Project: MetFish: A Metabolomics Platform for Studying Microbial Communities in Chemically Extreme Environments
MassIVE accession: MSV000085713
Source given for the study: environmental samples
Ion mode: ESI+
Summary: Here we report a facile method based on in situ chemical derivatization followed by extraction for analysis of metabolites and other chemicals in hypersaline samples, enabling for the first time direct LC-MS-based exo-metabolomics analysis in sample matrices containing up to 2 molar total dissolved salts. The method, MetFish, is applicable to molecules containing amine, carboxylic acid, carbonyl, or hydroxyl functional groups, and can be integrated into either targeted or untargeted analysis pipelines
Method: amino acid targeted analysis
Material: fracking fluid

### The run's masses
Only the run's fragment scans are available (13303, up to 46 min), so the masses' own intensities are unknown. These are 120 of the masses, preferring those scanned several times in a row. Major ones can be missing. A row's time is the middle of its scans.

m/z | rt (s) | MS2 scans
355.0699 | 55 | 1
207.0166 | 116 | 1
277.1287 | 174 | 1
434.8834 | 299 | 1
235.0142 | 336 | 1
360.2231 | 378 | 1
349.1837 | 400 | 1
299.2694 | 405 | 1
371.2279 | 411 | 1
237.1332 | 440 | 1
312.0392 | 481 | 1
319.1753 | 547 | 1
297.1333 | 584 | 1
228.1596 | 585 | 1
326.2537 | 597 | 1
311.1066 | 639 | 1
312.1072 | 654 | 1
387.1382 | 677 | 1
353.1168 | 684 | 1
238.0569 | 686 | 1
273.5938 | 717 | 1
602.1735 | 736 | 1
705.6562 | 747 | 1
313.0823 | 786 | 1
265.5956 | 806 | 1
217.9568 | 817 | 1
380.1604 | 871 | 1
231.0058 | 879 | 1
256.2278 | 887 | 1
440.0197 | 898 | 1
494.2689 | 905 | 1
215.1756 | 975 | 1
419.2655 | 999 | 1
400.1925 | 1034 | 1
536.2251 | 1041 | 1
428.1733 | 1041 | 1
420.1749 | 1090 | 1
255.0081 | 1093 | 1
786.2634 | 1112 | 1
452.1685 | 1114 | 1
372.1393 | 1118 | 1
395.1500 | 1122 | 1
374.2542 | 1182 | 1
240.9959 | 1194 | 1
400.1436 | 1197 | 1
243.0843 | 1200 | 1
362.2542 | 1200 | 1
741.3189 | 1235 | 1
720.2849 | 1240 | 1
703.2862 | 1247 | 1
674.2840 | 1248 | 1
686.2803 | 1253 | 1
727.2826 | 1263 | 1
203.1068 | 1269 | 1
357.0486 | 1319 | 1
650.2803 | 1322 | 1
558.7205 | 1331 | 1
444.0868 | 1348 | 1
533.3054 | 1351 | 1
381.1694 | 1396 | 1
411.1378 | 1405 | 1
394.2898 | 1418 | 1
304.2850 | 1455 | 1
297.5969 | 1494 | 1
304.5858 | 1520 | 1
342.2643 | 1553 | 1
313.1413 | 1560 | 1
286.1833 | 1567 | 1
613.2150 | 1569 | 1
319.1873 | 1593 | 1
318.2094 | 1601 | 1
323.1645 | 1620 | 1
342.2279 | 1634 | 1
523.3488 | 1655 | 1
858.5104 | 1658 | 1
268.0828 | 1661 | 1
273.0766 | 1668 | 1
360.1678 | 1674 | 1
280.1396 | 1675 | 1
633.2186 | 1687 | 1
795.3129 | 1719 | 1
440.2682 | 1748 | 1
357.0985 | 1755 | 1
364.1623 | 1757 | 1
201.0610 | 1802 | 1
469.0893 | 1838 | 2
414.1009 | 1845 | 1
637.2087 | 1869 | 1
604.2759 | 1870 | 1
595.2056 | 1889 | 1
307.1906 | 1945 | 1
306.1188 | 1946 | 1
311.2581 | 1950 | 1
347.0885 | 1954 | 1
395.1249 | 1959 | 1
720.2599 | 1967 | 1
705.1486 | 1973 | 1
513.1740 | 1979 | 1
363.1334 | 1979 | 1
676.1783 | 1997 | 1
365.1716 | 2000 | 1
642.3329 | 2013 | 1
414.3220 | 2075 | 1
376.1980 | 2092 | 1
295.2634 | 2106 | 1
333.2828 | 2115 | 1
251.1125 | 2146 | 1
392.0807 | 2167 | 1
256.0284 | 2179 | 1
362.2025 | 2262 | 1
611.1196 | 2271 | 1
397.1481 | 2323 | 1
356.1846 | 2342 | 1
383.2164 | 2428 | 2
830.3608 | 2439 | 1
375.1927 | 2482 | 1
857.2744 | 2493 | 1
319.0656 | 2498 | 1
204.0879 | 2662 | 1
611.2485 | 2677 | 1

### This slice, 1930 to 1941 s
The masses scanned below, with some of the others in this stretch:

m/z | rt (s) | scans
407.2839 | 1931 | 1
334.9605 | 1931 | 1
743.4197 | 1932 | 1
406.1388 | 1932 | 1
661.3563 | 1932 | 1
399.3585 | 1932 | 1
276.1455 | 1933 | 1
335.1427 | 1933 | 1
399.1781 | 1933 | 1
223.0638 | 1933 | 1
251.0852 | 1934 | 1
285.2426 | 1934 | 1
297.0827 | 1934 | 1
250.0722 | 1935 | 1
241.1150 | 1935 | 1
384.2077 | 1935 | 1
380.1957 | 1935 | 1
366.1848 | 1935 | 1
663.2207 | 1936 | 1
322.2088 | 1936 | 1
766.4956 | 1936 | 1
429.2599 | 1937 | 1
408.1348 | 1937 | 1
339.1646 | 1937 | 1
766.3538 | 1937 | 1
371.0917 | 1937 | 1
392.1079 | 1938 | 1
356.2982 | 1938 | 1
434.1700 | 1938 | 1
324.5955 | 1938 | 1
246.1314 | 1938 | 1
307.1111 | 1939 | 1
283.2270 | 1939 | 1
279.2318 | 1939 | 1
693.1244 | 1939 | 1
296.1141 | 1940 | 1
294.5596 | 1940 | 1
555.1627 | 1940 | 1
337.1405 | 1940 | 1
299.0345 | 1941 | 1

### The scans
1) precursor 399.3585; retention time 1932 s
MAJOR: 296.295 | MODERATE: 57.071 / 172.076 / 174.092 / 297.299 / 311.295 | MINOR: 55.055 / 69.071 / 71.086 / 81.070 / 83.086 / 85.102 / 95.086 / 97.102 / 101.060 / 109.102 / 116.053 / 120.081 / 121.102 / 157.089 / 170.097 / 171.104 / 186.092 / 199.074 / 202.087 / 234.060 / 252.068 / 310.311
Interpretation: Likely pendecamaine, CCCCCCCCCCCCCCCC(=O)NCCC[N+](C)(C)CC(=O)[O-] or a close isomer (C23H46N2O3, [M+H]+). Confidence 0.83.
Peaks: 55.055 C4H7+; 57.071 C4H9+; 83.086 C6H11+; 120.081 C8H10N+; 296.295 C19H38NO+; 311.295 C20H39O2+ loss of C3H8N2O

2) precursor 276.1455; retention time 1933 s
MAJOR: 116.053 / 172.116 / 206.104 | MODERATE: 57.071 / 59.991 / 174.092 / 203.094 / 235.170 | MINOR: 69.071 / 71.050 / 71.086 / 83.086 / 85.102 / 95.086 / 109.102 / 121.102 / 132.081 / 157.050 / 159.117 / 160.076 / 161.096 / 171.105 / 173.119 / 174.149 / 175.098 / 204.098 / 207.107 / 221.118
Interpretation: Tentative composition C13H26NOS2+. Confidence 0.82.
Structure candidates for C13H25NOS2 [M+H]+, most likely first: CCCCN(CCCC)C(=S)SCCC(C)=O (in silico) 21%; not listed 79%
Peaks: 57.071 C4H9+; 59.991 CH2NS+; 69.071 C5H9+; 71.050 C4H7O+; 71.086 C5H11+; 95.086 C7H11+; 109.102 C8H13+; 116.053 C5H10NS+; 172.116 C9H18NS+; 203.094 C10H19S2+ loss of C3H7NO; 206.104 C9H20NS2+ loss of C4H6O

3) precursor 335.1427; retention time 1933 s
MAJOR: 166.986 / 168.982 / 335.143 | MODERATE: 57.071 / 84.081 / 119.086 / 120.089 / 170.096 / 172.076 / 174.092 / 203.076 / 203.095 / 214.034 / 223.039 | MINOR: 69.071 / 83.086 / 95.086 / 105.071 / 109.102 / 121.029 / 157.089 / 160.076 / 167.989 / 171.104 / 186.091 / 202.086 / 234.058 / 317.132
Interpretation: Reads as calcium adduct ion (CaC11H27N4O3S+). Confidence 0.53.

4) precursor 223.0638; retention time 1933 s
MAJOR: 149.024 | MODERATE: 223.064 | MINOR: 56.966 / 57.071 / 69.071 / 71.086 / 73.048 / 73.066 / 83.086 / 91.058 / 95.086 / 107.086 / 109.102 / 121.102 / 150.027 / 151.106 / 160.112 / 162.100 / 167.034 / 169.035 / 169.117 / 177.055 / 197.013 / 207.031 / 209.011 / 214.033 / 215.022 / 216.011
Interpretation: Reads as calcium adduct ion (CaC10H15O3+). Confidence 0.57.

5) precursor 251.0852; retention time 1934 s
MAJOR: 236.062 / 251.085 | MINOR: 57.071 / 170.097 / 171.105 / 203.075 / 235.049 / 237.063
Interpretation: Dansylamide, CN(C)c1cccc2c(S(N)(=O)=O)cccc12 or a close isomer (C12H14N2O2S, [M+H]+). Confidence 0.98. Likely class: Naphthalenes.
Structure candidates for C12H14N2O2S [M+H]+, most likely first: Dansylamide, CN(C)c1cccc2c(S(N)(=O)=O)cccc12 48%; not listed 52%
Peaks: 236.062 C11H12N2O2S+•; 251.085 C12H15N2O2S+ (precursor)

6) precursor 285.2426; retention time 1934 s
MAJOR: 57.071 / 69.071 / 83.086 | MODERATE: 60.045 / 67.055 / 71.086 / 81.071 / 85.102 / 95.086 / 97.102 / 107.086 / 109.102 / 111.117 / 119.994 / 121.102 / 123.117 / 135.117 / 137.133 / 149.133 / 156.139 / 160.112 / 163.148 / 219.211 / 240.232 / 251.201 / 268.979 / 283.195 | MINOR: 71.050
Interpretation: Ion C17H33O3+, likely [M+H]+ of C17H32O3; structure open. Confidence 0.85.
Peaks: 57.071 C4H9+; 67.055 C5H7+; 69.071 C5H9+; 71.050 C4H7O+; 71.086 C5H11+; 81.071 C6H9+; 83.086 C6H11+; 85.102 C6H13+; 95.086 C7H11+; 97.102 C7H13+; 107.086 C8H11+; 109.102 C8H13+; 111.117 C8H15+; 121.102 C9H13+; 123.117 C9H15+; 135.117 C10H15+; 137.133 C10H17+; 149.133 C11H17+; 219.211 C16H27+; 251.201 C16H27O2+

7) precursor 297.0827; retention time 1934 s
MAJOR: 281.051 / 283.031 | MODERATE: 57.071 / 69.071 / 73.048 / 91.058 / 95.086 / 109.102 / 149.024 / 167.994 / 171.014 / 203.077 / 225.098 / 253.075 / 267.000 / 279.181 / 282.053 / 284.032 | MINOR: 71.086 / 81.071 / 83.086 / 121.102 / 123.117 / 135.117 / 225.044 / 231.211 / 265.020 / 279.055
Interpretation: Low-mass fragments fit 95.086 C7H11+, 83.086 C6H11+, 81.071 C6H9+, 71.086 C5H11+, 69.071 C5H9+, 57.071 C4H9+. No formula scored well. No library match.

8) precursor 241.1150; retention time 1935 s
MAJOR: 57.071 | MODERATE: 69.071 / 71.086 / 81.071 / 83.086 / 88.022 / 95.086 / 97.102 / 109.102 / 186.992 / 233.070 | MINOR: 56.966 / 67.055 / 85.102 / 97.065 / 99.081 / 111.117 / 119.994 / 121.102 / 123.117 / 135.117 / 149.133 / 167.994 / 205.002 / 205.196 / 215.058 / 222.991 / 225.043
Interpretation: Low-mass fragments fit 99.081 C6H11O+, 97.065 C6H9O+, 85.102 C6H13+, 83.086 C6H11+, 81.071 C6H9+, 71.086 C5H11+, 69.071 C5H9+, 57.071 C4H9+. No formula scored well. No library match.

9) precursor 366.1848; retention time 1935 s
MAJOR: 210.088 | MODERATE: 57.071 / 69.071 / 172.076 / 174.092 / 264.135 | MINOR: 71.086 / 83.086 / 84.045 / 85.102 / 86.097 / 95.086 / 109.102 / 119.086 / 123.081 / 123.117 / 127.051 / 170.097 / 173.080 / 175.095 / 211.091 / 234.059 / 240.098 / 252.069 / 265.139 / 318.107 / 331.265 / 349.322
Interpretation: Low-mass fragments fit 127.051 C5H7N2O2+, 119.086 C9H11+, 109.102 C8H13+, 86.097 C5H12N+, 69.071 C5H9+, 57.071 C4H9+. Formula candidates: C18H28N3O3S+, score 0.46. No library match.

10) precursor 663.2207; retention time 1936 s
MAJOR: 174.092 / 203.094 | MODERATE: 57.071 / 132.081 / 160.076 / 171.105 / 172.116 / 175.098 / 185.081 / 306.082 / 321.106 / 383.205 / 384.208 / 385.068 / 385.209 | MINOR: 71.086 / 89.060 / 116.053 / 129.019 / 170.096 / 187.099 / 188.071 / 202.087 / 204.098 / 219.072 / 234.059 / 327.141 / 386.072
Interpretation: Low-mass fragments fit 132.081 C9H10N+, 89.060 C4H9O2+, 57.071 C4H9+. No formula scored well. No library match.

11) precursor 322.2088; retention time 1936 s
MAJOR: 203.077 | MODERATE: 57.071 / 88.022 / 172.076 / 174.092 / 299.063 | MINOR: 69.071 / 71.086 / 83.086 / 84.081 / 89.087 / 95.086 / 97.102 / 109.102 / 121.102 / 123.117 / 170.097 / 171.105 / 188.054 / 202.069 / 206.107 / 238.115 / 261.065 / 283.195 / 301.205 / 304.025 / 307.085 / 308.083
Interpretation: Low-mass fragments fit 109.102 C8H13+, 95.086 C7H11+, 83.086 C6H11+, 69.071 C5H9+, 57.071 C4H9+. No formula scored well. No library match.

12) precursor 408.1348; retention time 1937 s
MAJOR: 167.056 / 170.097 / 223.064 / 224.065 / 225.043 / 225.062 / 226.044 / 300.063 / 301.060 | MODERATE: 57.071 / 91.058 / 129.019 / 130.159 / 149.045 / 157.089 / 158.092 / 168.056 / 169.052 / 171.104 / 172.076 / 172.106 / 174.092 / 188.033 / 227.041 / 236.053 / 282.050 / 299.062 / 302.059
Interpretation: Low-mass fragments fit 168.056 C10H6N3+, 130.159 C8H20N+, 57.071 C4H9+. No formula scored well. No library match.

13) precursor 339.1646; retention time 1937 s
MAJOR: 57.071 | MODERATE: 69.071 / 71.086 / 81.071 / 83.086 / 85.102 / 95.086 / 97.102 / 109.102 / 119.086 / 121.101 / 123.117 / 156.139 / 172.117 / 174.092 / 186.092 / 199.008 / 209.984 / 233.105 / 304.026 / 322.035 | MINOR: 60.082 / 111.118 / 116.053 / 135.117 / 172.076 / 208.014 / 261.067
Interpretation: Low-mass fragments fit 135.117 C10H15+, 123.117 C9H15+, 121.101 C9H13+, 119.086 C9H11+, 111.118 C8H15+, 109.102 C8H13+, 97.102 C7H13+, 95.086 C7H11+, 85.102 C6H13+, 83.086 C6H11+, 81.071 C6H9+, 71.086 C5H11+, 69.071 C5H9+, 60.082 C3H10N+, 57.071 C4H9+. No formula scored well. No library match.

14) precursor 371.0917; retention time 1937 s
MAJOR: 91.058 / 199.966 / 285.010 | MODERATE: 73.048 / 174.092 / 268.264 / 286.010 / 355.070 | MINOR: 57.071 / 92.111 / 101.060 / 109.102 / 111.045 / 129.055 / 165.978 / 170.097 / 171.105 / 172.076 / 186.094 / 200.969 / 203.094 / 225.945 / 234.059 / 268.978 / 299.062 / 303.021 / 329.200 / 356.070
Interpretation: Low-mass fragments fit 57.071 C4H9+. Formula candidates: C15H19N2O7S+, score 0.28. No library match.

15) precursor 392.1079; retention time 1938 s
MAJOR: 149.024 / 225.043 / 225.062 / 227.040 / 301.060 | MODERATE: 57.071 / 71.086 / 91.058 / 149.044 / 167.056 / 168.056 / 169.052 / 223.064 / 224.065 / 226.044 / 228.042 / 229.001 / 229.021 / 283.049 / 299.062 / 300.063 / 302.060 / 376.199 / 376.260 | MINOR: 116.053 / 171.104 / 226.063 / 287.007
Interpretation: Low-mass fragments fit 168.056 C10H6N3+, 71.086 C5H11+, 57.071 C4H9+. No formula scored well. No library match.

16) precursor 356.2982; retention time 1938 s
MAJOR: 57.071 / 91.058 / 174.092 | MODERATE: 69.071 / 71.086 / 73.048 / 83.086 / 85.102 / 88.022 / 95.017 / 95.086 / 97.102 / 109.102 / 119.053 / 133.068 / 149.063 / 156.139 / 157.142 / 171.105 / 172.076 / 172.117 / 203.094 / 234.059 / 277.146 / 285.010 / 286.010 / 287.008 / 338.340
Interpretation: Low-mass fragments fit 109.102 C8H13+, 97.102 C7H13+, 95.086 C7H11+, 85.102 C6H13+, 83.086 C6H11+, 71.086 C5H11+, 69.071 C5H9+, 57.071 C4H9+. Formula candidates: C21H42NOS+, score 0.49. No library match.

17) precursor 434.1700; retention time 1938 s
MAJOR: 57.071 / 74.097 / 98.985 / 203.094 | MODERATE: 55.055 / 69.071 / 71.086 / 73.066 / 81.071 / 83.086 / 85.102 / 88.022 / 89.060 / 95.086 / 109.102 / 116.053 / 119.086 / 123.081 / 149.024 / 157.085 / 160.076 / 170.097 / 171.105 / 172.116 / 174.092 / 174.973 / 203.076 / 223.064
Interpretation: Low-mass fragments fit 119.086 C9H11+, 109.102 C8H13+, 95.086 C7H11+, 89.060 C4H9O2+, 85.102 C6H13+, 83.086 C6H11+, 81.071 C6H9+, 74.097 C4H12N+, 73.066 C4H9O+, 71.086 C5H11+, 69.071 C5H9+, 57.071 C4H9+, 55.055 C4H7+. No formula scored well. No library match.

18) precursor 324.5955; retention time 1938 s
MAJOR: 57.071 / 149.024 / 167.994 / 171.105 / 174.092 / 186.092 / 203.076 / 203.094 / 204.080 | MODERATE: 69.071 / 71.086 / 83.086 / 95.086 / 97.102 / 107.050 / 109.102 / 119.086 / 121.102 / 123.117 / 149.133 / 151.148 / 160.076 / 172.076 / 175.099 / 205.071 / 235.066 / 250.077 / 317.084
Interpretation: Low-mass fragments fit 123.117 C9H15+, 121.102 C9H13+, 119.086 C9H11+, 109.102 C8H13+, 107.050 C7H7O+, 97.102 C7H13+, 95.086 C7H11+, 83.086 C6H11+, 71.086 C5H11+, 69.071 C5H9+, 57.071 C4H9+. No formula scored well. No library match.

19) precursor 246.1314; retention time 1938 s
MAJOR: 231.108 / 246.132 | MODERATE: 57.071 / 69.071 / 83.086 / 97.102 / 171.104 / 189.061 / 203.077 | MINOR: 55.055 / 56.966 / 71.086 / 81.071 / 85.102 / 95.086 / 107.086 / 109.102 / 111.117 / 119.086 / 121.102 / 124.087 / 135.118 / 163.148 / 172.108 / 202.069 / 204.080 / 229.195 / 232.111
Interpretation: Ion C15H20NS+, likely [M+H]+ of C15H19NS; structure open. Confidence 0.81.
Peaks: 55.055 C4H7+; 57.071 C4H9+; 69.071 C5H9+; 71.086 C5H11+; 81.071 C6H9+; 83.086 C6H11+; 85.102 C6H13+; 95.086 C7H11+; 97.102 C7H13+; 107.086 C8H11+; 109.102 C8H13+; 111.117 C8H15+; 119.086 C9H11+; 121.102 C9H13+; 135.118 C10H15+; 189.061 C11H11NS+•; 203.077 C12H13NS+•; 231.108 C14H17NS+•; 246.132 C15H20NS+ (precursor)

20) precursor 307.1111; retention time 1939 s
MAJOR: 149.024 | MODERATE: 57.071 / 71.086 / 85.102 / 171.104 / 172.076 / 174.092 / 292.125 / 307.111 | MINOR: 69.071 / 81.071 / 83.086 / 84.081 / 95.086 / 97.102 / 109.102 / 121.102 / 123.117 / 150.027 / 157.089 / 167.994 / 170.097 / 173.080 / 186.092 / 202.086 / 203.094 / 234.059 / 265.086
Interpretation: Tentative composition C15H19N2O3S+. Confidence 0.75.
Peaks: 57.071 C4H9+; 69.071 C5H9+; 71.086 C5H11+; 83.086 C6H11+; 84.081 C5H10N+; 85.102 C6H13+; 95.086 C7H11+; 109.102 C8H13+; 123.117 C9H15+; 149.024 C8H5O3+; 172.076 C11H10NO+; 234.059 C12H12NO2S+ loss of C3H7NO; 307.111 C15H19N2O3S+ (precursor)

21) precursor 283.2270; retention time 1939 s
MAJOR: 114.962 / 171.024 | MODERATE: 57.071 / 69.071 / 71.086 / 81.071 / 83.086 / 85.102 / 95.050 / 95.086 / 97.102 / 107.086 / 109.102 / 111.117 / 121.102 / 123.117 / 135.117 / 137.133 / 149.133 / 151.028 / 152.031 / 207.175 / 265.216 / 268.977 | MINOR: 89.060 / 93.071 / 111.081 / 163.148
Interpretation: Composition C17H31O3+; not identified further. Another ion of the same compound would help confirm this. Confidence 0.93.
Peaks: 57.071 C4H9+; 69.071 C5H9+; 71.086 C5H11+; 81.071 C6H9+; 83.086 C6H11+; 85.102 C6H13+; 93.071 C7H9+; 95.050 C6H7O+; 95.086 C7H11+; 97.102 C7H13+; 107.086 C8H11+; 109.102 C8H13+; 111.081 C7H11O+; 111.117 C8H15+; 121.102 C9H13+; 123.117 C9H15+; 135.117 C10H15+; 137.133 C10H17+; 149.133 C11H17+; 207.175 C14H23O+ loss of C3H8O2

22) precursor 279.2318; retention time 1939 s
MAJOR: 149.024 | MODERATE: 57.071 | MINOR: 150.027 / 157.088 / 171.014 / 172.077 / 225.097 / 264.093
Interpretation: Tentative composition C18H31O2+. Another ion of the same compound would help confirm this. Some main peaks are unassigned, so the spectrum may be mixed.

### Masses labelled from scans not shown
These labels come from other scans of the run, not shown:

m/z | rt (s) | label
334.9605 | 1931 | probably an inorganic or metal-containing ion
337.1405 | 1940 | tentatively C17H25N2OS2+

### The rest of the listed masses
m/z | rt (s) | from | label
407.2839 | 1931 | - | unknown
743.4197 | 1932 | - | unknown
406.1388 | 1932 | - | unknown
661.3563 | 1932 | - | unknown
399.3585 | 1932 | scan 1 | likely pendecamaine or an isomer, C23H46N2O3 [M+H]+, usually a lab contaminant
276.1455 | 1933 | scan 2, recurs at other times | tentatively C13H26NOS2+ (perhaps background, or a peak's tail)
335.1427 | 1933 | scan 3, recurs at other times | probably a calcium adduct ion (perhaps background, or a peak's tail)
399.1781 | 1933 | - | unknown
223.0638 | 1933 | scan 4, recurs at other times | probably a calcium adduct ion (perhaps background, or a peak's tail)
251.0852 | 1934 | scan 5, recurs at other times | Dansylamide or an isomer, C12H14N2O2S [M+H]+ (perhaps background, or a peak's tail)
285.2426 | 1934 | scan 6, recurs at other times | probably C17H32O3 [M+H]+ (perhaps background, or a peak's tail)
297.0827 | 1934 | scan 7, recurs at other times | unknown (perhaps background, or a peak's tail)
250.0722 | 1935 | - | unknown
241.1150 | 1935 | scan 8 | unknown
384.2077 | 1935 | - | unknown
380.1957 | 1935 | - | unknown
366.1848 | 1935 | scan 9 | unknown
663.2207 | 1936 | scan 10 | unknown
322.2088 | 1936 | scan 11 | unknown
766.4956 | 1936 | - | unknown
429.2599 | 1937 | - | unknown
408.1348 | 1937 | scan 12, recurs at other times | unknown (perhaps background, or a peak's tail)
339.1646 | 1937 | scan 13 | unknown
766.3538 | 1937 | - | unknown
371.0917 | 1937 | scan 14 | unknown
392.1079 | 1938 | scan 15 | unknown
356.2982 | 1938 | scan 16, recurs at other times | unknown (perhaps background, or a peak's tail)
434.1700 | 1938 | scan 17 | unknown
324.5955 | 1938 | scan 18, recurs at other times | unknown (perhaps background, or a peak's tail)
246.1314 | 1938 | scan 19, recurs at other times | probably C15H19NS [M+H]+ (perhaps background, or a peak's tail)
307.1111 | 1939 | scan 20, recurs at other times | tentatively C15H19N2O3S+ (perhaps background, or a peak's tail)
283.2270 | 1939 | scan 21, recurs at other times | probably C17H31O3+ (perhaps background, or a peak's tail)
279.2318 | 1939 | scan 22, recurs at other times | tentatively C18H31O2+ (the spectrum may be mixed) (perhaps background, or a peak's tail)
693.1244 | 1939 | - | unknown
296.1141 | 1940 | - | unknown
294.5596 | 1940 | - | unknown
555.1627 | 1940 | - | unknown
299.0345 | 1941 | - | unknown